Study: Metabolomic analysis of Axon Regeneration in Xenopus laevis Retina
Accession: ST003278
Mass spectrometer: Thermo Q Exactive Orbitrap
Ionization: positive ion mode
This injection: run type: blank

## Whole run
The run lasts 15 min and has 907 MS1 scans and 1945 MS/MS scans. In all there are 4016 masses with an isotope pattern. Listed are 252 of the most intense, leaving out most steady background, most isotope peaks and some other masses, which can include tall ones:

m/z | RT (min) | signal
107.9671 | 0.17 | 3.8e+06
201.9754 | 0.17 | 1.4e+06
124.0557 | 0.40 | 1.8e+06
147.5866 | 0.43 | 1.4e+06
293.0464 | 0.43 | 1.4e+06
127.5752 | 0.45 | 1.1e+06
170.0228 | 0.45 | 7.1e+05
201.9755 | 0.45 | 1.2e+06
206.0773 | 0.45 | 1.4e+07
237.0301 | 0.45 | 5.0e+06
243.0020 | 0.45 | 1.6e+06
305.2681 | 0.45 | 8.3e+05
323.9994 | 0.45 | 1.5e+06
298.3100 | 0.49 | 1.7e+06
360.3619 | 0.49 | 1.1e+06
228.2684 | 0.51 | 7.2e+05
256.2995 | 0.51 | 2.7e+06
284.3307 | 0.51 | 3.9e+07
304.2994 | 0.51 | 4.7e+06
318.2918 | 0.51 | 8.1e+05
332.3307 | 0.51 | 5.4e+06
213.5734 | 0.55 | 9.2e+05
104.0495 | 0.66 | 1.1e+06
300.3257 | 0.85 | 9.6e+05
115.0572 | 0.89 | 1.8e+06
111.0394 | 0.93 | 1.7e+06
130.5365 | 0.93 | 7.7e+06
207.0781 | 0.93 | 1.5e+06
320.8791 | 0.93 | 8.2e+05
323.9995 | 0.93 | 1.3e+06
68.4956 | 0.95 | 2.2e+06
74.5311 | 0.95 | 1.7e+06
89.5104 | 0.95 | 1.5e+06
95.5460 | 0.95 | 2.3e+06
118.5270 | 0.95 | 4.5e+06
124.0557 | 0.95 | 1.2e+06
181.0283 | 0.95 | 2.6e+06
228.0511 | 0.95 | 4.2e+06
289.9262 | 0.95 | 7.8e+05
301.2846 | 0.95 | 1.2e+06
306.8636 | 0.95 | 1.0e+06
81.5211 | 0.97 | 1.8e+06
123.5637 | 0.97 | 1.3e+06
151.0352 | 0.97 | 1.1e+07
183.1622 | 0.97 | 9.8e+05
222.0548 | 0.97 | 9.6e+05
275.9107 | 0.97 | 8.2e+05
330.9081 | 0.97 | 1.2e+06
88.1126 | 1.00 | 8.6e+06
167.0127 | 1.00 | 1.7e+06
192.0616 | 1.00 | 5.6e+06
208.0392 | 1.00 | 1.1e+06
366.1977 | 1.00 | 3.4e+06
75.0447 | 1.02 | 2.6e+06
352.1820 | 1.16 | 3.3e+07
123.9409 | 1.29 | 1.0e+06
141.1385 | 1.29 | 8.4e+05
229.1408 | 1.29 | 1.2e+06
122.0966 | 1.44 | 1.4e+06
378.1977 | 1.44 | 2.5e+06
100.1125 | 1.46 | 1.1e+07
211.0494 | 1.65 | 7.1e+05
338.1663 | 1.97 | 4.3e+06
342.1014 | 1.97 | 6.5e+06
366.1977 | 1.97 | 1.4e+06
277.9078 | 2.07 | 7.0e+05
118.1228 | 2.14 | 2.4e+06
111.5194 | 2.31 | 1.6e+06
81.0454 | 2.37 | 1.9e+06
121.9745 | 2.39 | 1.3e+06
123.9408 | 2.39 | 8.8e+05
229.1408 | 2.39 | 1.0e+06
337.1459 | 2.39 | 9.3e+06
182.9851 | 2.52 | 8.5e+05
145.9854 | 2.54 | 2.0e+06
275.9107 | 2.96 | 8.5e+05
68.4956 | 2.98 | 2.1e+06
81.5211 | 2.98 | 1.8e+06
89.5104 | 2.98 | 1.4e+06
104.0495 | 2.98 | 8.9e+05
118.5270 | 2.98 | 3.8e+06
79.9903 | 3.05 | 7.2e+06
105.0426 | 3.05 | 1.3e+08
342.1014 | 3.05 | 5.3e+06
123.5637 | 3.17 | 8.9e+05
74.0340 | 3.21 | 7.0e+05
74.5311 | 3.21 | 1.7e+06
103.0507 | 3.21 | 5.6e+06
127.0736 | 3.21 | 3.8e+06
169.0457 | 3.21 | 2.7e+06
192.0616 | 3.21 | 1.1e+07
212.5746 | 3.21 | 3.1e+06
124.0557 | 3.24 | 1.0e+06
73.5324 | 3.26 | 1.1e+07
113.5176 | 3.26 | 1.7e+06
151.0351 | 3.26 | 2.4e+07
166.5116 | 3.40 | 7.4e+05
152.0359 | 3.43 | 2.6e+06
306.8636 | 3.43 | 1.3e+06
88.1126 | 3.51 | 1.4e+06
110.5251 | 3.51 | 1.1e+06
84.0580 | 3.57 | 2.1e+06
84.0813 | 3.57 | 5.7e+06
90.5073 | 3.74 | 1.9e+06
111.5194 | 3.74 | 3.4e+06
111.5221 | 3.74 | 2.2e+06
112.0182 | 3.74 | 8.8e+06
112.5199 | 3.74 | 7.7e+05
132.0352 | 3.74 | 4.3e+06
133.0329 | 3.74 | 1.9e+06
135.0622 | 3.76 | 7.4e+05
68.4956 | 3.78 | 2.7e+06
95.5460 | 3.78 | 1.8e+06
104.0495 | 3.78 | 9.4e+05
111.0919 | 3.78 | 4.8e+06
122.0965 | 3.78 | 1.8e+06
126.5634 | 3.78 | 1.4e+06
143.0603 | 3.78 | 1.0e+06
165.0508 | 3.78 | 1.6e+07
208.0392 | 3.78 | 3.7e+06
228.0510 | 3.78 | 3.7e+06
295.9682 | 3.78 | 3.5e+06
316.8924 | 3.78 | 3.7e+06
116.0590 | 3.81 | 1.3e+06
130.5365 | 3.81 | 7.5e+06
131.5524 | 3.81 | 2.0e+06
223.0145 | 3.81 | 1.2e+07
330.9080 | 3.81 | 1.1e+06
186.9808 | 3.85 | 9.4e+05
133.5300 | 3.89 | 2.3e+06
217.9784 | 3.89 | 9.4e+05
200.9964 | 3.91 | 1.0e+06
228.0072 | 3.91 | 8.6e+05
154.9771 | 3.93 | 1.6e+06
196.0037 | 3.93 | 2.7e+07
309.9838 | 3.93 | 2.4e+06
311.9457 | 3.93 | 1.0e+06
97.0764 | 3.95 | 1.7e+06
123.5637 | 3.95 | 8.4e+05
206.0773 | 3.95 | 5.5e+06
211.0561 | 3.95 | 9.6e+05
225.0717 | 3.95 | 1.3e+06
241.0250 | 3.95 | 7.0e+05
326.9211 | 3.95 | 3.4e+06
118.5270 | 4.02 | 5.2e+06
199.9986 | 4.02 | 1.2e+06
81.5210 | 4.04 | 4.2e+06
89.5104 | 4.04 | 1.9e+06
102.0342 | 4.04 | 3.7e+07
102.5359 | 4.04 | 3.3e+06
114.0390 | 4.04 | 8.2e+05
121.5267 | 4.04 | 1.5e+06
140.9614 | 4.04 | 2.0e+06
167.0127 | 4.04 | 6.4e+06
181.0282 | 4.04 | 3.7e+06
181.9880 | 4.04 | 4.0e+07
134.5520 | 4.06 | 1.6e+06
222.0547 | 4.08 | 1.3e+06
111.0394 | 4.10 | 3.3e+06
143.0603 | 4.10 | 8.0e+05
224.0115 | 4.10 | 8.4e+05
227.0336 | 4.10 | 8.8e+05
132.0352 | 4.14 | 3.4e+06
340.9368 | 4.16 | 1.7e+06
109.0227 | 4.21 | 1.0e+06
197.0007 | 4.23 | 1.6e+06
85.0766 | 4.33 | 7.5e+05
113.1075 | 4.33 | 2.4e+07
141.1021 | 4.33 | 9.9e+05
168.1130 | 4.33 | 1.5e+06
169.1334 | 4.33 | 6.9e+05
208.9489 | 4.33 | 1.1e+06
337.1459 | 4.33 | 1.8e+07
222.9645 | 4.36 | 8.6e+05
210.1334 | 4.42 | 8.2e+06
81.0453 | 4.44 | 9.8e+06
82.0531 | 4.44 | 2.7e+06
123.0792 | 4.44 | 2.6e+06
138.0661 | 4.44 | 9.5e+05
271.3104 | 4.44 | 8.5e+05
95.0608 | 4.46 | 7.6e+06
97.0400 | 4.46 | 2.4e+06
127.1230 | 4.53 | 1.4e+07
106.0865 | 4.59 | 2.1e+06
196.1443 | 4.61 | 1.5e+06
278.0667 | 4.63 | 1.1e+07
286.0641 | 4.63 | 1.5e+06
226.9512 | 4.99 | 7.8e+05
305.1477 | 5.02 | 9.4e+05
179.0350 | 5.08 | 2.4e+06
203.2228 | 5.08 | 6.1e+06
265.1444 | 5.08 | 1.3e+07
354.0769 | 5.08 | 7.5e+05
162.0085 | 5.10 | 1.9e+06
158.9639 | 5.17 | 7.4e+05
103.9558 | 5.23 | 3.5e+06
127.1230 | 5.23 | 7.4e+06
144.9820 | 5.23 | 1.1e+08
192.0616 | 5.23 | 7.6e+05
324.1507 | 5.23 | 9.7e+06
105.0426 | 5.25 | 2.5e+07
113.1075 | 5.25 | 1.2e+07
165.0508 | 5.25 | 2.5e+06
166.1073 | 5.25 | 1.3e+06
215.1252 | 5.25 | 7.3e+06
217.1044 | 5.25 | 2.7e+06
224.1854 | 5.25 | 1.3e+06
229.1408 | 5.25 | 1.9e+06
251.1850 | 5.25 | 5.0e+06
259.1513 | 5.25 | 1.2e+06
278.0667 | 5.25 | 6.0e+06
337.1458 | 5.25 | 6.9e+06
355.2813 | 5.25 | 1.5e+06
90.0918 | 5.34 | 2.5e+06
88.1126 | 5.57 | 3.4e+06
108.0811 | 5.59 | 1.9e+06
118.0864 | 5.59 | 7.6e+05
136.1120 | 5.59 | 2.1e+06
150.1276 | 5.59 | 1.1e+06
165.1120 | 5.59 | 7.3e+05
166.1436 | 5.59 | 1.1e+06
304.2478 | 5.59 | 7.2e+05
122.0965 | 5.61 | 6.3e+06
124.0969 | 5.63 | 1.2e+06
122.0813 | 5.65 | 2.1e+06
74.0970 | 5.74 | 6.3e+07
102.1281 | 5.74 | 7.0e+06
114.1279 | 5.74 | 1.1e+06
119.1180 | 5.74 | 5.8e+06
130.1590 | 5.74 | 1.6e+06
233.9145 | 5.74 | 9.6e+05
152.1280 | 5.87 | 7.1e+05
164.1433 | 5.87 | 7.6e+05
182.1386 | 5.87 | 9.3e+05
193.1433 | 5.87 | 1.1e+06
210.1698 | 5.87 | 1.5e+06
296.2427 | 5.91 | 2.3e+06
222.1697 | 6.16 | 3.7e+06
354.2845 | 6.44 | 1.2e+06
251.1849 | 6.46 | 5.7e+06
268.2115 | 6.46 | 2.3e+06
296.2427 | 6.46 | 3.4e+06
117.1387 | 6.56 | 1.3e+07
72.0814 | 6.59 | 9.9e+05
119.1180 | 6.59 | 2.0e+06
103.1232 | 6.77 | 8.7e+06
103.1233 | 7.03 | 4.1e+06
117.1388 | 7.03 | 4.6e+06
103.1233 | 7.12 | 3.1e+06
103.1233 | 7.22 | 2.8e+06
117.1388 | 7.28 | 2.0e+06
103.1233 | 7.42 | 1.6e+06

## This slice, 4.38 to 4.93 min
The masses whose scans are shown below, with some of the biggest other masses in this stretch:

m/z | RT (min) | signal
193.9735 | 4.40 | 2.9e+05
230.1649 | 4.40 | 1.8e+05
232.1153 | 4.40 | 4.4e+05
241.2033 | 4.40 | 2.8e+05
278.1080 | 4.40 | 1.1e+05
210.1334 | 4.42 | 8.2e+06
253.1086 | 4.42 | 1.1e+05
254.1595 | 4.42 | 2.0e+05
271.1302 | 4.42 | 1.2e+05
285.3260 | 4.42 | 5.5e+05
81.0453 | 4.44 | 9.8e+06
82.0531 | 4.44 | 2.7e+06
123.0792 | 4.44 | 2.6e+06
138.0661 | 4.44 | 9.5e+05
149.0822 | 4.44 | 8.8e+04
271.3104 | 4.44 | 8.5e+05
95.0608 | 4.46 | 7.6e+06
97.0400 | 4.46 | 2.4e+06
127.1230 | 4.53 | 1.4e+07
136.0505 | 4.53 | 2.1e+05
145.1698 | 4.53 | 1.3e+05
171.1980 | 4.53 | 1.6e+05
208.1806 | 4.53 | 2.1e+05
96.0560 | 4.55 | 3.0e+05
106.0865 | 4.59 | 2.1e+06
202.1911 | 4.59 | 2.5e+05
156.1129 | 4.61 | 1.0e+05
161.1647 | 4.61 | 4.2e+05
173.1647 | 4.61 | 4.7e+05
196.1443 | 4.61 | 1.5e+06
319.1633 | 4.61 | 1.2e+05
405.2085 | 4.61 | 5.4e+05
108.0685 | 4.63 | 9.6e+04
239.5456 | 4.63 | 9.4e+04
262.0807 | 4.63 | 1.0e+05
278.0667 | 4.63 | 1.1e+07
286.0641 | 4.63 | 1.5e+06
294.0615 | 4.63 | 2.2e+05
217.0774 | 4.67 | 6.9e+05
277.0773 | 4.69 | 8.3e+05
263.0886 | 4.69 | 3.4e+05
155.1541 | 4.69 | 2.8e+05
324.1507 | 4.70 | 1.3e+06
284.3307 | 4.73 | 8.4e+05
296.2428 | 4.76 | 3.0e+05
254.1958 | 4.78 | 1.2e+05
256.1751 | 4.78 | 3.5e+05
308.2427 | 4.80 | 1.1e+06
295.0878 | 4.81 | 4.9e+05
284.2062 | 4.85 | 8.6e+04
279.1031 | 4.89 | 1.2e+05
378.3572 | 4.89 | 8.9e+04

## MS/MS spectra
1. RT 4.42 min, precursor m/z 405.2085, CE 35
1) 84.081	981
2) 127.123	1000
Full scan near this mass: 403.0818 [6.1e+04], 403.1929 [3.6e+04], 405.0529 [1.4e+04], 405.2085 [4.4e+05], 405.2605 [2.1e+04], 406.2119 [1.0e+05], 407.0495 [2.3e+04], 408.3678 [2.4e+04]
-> By mass alone: 127.123 C7H15N2+, 84.081 C5H10N+. Candidate ion formulas, none certain: C15H29N6O7+ 0.30; C26H30ClN2+ 0.17.

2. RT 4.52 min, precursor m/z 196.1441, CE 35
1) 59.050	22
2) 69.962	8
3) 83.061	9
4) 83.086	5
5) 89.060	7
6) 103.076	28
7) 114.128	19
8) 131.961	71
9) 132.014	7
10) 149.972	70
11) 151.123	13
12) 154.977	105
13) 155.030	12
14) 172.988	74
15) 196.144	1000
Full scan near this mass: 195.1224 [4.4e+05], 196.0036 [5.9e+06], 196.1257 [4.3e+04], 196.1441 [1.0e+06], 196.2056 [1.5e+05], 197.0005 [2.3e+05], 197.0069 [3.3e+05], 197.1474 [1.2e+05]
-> By mass alone: 114.128 C7H16N+, 83.061 C4H7N2+. The spectrum may be mixed.

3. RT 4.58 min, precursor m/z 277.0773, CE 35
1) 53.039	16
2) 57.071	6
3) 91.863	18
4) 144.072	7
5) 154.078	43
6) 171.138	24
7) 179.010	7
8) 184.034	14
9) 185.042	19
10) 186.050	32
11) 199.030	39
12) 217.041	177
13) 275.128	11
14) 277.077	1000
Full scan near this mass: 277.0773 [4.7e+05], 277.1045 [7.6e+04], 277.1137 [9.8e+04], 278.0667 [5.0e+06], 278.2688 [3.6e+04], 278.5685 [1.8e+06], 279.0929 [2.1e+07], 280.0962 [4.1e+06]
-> Precursor loses C6H6 to 199.030. Candidate ion formulas, none certain: C14H11F2N2O2+ 0.13.

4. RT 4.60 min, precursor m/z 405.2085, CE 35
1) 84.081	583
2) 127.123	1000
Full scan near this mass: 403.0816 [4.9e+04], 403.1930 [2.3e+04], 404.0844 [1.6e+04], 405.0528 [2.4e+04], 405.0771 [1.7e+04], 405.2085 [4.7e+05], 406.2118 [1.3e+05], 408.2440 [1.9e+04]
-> By mass alone: 127.123 C7H15N2+, 84.081 C5H10N+. Candidate ion formulas, none certain: C15H29N6O7+ 0.24; C26H30ClN2+ 0.10.

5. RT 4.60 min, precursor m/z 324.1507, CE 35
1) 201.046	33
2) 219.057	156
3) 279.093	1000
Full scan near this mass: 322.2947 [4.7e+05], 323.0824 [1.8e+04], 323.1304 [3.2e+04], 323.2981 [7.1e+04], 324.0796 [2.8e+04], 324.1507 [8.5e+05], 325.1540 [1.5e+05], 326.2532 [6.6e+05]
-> Tentative composition C20H23NOP+.

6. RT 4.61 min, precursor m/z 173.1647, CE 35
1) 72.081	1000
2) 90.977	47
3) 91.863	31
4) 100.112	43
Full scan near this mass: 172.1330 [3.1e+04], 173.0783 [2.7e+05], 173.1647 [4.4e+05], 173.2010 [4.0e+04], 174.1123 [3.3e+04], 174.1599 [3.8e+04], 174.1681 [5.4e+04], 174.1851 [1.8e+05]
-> Ion C9H21N2O+, likely [M+H]+ of C9H20N2O; structure open. Estimated probability 0.78.
Chance of each structure for C9H20N2O [M+H]+:
- CC(=O)CC(C)NCCCCN (20%)
- not listed (80%)
Peaks:
- 100.112 = C6H14N+
- 72.081 = C4H10N+

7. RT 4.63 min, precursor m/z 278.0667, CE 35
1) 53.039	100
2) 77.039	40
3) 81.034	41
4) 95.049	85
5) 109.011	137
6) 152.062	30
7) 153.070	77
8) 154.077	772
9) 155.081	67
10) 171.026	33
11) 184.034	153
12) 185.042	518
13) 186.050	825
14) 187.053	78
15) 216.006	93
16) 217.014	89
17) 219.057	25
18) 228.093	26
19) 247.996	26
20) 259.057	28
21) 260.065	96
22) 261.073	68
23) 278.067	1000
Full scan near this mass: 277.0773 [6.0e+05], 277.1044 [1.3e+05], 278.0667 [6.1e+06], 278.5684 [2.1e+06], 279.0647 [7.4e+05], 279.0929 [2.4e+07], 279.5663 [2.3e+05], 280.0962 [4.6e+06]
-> Likely multiply charged ion. Another ion of the same compound would help confirm this. Estimated probability 0.90.

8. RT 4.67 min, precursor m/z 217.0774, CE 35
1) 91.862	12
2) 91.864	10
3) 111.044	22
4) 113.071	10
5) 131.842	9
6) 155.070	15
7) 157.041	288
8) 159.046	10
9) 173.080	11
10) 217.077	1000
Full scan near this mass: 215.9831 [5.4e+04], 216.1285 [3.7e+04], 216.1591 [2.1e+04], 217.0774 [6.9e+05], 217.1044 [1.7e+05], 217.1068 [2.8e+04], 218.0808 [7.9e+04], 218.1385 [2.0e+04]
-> Tentative composition C13H14OP+.

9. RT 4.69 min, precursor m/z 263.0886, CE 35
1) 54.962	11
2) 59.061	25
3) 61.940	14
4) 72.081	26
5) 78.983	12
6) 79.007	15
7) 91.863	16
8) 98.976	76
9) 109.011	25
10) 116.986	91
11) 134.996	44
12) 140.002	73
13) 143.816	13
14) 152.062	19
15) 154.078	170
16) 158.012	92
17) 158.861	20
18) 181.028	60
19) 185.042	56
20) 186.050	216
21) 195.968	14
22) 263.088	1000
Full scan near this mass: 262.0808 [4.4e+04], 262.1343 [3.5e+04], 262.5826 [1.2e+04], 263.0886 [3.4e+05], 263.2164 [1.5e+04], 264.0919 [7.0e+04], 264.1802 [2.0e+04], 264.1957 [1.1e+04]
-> Tentative composition C18H15S+.

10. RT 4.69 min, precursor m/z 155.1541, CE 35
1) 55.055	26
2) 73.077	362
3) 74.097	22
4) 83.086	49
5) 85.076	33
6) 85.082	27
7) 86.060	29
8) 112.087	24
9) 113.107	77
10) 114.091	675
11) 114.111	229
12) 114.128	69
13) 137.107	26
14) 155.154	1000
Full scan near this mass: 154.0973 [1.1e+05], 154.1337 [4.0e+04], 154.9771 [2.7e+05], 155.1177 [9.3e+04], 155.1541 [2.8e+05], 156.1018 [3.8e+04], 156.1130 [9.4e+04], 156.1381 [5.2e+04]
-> The ion is C9H19N2+. The spectrum may be mixed.

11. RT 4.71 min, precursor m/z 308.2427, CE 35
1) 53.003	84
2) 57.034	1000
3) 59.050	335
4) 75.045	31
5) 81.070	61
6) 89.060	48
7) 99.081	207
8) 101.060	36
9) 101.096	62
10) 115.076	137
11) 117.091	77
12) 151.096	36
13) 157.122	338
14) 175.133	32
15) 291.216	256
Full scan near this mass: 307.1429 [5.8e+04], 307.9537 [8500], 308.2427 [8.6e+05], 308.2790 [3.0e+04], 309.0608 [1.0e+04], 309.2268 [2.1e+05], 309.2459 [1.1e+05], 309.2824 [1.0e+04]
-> Ion C15H34NO5+, likely [M+NH4]+ of C15H30O5; structure open. Estimated probability 0.96.
Chance of each structure for C15H30O5 [M+NH4]+:
- C=CCOCC(C)OCC(C)OCC(C)OCC(C)O (44%)
- 2-[2-[2-(2-prop-2-enoxypropoxy)propoxy]propoxy]propan-1-ol, C=CCOC(C)COC(C)COC(C)COC(C)CO (9%)
- CC1COC(C)COC(C)COC(C)COC(C)CO1 (in silico) (3%)
- not listed (44%)
Peaks:
- 291.216 = C15H31O5+
- 157.122 = C9H17O2+
- 117.091 = C6H13O2+
- 115.076 = C6H11O2+
- 101.096 = C6H13O+
- 99.081 = C6H11O+
- 89.060 = C4H9O2+
- 81.070 = C6H9+
- 59.050 = C3H7O+
- 57.034 = C3H5O+
- 53.003 = C3HO+

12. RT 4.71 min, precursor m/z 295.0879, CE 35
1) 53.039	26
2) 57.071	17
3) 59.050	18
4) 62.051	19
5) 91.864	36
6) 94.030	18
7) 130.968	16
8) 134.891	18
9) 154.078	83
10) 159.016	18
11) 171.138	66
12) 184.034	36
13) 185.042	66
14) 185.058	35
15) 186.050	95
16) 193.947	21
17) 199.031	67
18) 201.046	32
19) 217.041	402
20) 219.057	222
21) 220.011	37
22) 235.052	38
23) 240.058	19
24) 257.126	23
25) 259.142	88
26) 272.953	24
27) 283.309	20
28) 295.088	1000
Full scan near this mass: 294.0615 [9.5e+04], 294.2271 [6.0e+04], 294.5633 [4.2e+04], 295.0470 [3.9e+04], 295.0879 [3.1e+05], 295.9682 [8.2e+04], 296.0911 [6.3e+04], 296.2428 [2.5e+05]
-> Precursor loses C6H6 to 217.041. Candidate ion formulas, none certain: C18H16O2P+ 0.64. Top candidate: [M+H]+ of C18H15O2P. If C18H16O2P+: assigned product ions: 219.057 C12H12O2P+, 217.041 C12H10O2P+.

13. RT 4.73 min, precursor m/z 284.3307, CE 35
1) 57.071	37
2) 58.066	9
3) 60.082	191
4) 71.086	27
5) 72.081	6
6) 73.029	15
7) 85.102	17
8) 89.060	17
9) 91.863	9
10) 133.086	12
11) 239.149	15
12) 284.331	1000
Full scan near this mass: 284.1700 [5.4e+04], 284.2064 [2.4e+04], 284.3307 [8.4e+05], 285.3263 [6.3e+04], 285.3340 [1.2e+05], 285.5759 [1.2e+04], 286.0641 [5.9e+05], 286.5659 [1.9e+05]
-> Ion C19H42N+, likely [M]+ of C19H42N; structure open. Estimated probability 0.98. Class: Organonitrogen compounds.
Chance of each structure for C19H42N [M]+:
- cetrimonium, CCCCCCCCCCCCCCCC[N+](C)(C)C (14%)
- not listed (86%)
Peaks:
- 284.331 = C19H42N+ precursor
- 85.102 = C6H13+
- 71.086 = C5H11+
- 60.082 = C3H10N+
- 58.066 = C3H8N+
- 57.071 = C4H9+

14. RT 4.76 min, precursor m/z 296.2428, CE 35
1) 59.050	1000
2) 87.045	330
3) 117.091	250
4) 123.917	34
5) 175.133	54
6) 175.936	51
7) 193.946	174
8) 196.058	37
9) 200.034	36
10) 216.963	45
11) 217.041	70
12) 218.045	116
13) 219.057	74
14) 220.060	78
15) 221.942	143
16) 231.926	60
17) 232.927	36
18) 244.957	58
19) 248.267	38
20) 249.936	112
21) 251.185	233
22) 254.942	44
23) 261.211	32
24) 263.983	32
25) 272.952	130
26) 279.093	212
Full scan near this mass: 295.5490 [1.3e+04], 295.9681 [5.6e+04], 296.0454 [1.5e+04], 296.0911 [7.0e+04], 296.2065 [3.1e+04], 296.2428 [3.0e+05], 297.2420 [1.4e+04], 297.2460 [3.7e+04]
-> Tentative composition C14H34NO5+. This scan alone may not settle the call. Estimated probability 0.70.
Chance of each structure for C14H30O5 [M+NH4]+:
- CCOCC(C)OCC(C)OCC(C)OCC(C)O (17%)
- 2-[2-[2-(2-ethoxypropoxy)propoxy]propoxy]propan-1-ol, CCOC(C)COC(C)COC(C)COC(C)CO (5%)
- not listed (78%)
Peaks:
- 251.185 = C12H27O5+
- 117.091 = C6H13O2+
- 87.045 = C4H7O2+
- 59.050 = C3H7O+

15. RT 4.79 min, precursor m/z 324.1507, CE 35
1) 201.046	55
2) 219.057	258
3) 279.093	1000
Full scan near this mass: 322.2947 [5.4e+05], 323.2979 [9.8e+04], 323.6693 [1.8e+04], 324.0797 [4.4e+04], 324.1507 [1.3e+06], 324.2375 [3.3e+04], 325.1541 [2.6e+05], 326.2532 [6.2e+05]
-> Tentative composition C20H23NOP+. Estimated probability 0.59.
Peaks:
- 279.093 = C18H16OP+
- 201.046 = C12H10OP+

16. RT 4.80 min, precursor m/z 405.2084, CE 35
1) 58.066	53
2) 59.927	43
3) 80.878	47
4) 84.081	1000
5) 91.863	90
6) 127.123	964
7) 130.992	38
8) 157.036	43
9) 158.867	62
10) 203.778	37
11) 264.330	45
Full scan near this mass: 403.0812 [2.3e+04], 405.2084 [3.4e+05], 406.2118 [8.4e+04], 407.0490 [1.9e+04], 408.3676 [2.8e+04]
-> By mass alone: 127.123 C7H15N2+, 84.081 C5H10N+.

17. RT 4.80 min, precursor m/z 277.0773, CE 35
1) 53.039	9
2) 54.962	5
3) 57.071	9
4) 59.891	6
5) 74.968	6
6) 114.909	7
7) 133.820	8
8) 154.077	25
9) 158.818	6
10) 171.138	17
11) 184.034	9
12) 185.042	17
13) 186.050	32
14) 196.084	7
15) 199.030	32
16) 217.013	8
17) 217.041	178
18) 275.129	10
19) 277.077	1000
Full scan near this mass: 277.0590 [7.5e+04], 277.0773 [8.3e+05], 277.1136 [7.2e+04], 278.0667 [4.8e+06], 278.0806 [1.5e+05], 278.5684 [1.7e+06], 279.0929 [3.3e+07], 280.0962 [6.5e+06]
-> Precursor loses C6H6 to 199.030. Candidate ion formulas, none certain: C14H11F2N2O2+ 0.09.

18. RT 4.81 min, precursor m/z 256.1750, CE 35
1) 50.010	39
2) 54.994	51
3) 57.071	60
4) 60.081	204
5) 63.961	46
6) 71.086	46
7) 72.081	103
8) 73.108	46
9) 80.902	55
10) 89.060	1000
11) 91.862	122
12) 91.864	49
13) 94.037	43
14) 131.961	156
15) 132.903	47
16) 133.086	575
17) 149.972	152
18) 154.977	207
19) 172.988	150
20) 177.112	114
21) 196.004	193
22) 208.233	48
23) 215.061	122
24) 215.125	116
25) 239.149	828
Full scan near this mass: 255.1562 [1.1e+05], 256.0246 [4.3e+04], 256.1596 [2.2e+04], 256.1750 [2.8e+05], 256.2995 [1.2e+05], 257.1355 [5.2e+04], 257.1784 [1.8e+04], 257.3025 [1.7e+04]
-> The ion is C10H26NO6+. Estimated probability 0.99.
Peaks:
- 239.149 = C10H23O6+
- 177.112 = C8H17O4+
- 133.086 = C6H13O3+
- 89.060 = C4H9O2+
- 71.086 = C5H11+
- 57.071 = C4H9+

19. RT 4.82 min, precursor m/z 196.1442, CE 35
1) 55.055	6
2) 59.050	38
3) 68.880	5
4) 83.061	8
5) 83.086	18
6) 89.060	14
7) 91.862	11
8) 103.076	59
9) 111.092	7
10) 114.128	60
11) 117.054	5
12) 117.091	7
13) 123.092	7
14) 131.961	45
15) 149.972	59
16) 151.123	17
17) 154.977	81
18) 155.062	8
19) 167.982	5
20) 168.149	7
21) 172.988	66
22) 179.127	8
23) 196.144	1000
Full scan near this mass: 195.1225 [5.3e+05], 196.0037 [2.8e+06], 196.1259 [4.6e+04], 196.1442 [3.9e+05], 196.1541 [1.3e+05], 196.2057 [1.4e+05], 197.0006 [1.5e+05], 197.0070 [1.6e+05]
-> By mass alone: 151.123 C9H15N2+, 123.092 C7H11N2+, 117.091 C6H13O2+, 114.128 C7H16N+, 111.092 C6H11N2+, 83.086 C6H11+, 83.061 C4H7N2+. The spectrum may be mixed.

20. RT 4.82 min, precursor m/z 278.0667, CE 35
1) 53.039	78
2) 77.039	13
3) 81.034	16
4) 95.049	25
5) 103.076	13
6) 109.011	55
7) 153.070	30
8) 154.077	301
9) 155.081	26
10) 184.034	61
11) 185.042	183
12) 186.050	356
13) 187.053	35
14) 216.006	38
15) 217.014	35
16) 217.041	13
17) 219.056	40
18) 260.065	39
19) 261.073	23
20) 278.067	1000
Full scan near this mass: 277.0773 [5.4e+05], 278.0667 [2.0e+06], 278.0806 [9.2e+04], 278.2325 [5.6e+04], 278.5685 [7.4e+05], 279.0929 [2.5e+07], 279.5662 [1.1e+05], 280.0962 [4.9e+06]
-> Likely multiply charged ion. Another ion of the same compound would help confirm this. Estimated probability 0.90.

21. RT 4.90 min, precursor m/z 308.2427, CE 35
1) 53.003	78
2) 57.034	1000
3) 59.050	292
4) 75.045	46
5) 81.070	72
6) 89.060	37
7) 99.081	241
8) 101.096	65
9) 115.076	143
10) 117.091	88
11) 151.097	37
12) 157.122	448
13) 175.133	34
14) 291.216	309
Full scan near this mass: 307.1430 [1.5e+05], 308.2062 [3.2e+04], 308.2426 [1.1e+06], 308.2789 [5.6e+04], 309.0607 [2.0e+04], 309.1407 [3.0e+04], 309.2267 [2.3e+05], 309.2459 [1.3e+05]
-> Ion C15H34NO5+, likely [M+NH4]+ of C15H30O5; structure open. Estimated probability 0.97.
Chance of each structure for C15H30O5 [M+NH4]+:
- C=CCOCC(C)OCC(C)OCC(C)OCC(C)O (44%)
- 2-[2-[2-(2-prop-2-enoxypropoxy)propoxy]propoxy]propan-1-ol, C=CCOC(C)COC(C)COC(C)COC(C)CO (9%)
- CC1COC(C)COC(C)COC(C)COC(C)CO1 (in silico) (3%)
- not listed (44%)
Peaks:
- 291.216 = C15H31O5+
- 157.122 = C9H17O2+
- 117.091 = C6H13O2+
- 115.076 = C6H11O2+
- 101.096 = C6H13O+
- 99.081 = C6H11O+
- 81.070 = C6H9+
- 75.045 = C3H7O2+
- 59.050 = C3H7O+
- 57.034 = C3H5O+
- 53.003 = C3HO+

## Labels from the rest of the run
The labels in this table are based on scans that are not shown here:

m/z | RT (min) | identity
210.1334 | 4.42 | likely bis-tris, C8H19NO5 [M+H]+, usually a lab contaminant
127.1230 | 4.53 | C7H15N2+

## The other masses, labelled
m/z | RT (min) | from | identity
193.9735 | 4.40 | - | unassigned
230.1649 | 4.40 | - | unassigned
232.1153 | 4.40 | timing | probably [M+Na]+ of the molecule that gives 210.1334 (likely bis-tris), usually a lab contaminant
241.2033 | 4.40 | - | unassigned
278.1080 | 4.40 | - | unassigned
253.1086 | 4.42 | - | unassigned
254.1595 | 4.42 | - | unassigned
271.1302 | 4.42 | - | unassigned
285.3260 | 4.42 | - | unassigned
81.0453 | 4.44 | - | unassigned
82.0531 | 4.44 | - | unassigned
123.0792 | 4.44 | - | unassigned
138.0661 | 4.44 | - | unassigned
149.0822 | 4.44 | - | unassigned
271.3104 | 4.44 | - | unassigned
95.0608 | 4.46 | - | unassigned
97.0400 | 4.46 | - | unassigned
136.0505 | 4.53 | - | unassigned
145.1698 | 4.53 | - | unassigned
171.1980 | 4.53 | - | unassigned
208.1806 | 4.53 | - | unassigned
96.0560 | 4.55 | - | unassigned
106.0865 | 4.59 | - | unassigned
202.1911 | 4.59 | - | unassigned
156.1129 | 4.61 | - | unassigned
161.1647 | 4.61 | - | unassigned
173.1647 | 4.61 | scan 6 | probably C9H20N2O [M+H]+
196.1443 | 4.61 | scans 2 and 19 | unassigned
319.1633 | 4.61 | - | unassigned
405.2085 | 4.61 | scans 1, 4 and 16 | unassigned
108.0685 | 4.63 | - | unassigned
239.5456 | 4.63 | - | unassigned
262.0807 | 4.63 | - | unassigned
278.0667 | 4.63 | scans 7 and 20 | probably a multiply charged ion
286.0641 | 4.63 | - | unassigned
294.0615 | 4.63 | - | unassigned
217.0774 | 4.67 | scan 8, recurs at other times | tentatively C13H14OP+ (perhaps background, or a peak's tail)
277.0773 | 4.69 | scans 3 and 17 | unassigned
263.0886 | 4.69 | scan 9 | tentatively C18H15S+
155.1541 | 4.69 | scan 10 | probably C9H19N2+ (the spectrum may be mixed)
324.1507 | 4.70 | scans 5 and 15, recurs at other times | tentatively C20H23NOP+ (perhaps background, or a peak's tail)
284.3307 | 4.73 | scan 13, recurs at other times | probably C19H42N [M]+ (perhaps background, or a peak's tail)
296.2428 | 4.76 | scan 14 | tentatively C14H34NO5+
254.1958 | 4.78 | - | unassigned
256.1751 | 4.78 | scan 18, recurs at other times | C10H26NO6+ (perhaps background, or a peak's tail)
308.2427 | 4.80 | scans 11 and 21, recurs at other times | probably C15H30O5 [M+NH4]+ (perhaps background, or a peak's tail)
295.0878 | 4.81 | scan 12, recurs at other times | unassigned (perhaps background, or a peak's tail)
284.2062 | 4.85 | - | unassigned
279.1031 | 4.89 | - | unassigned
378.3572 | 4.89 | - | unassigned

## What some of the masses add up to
- At 4.42 min, 2 masses probably come from one molecule, likely bis-tris (C8H19NO5), usually a lab contaminant: 210.1334 [M+H]+ and 232.1153 [M+Na]+.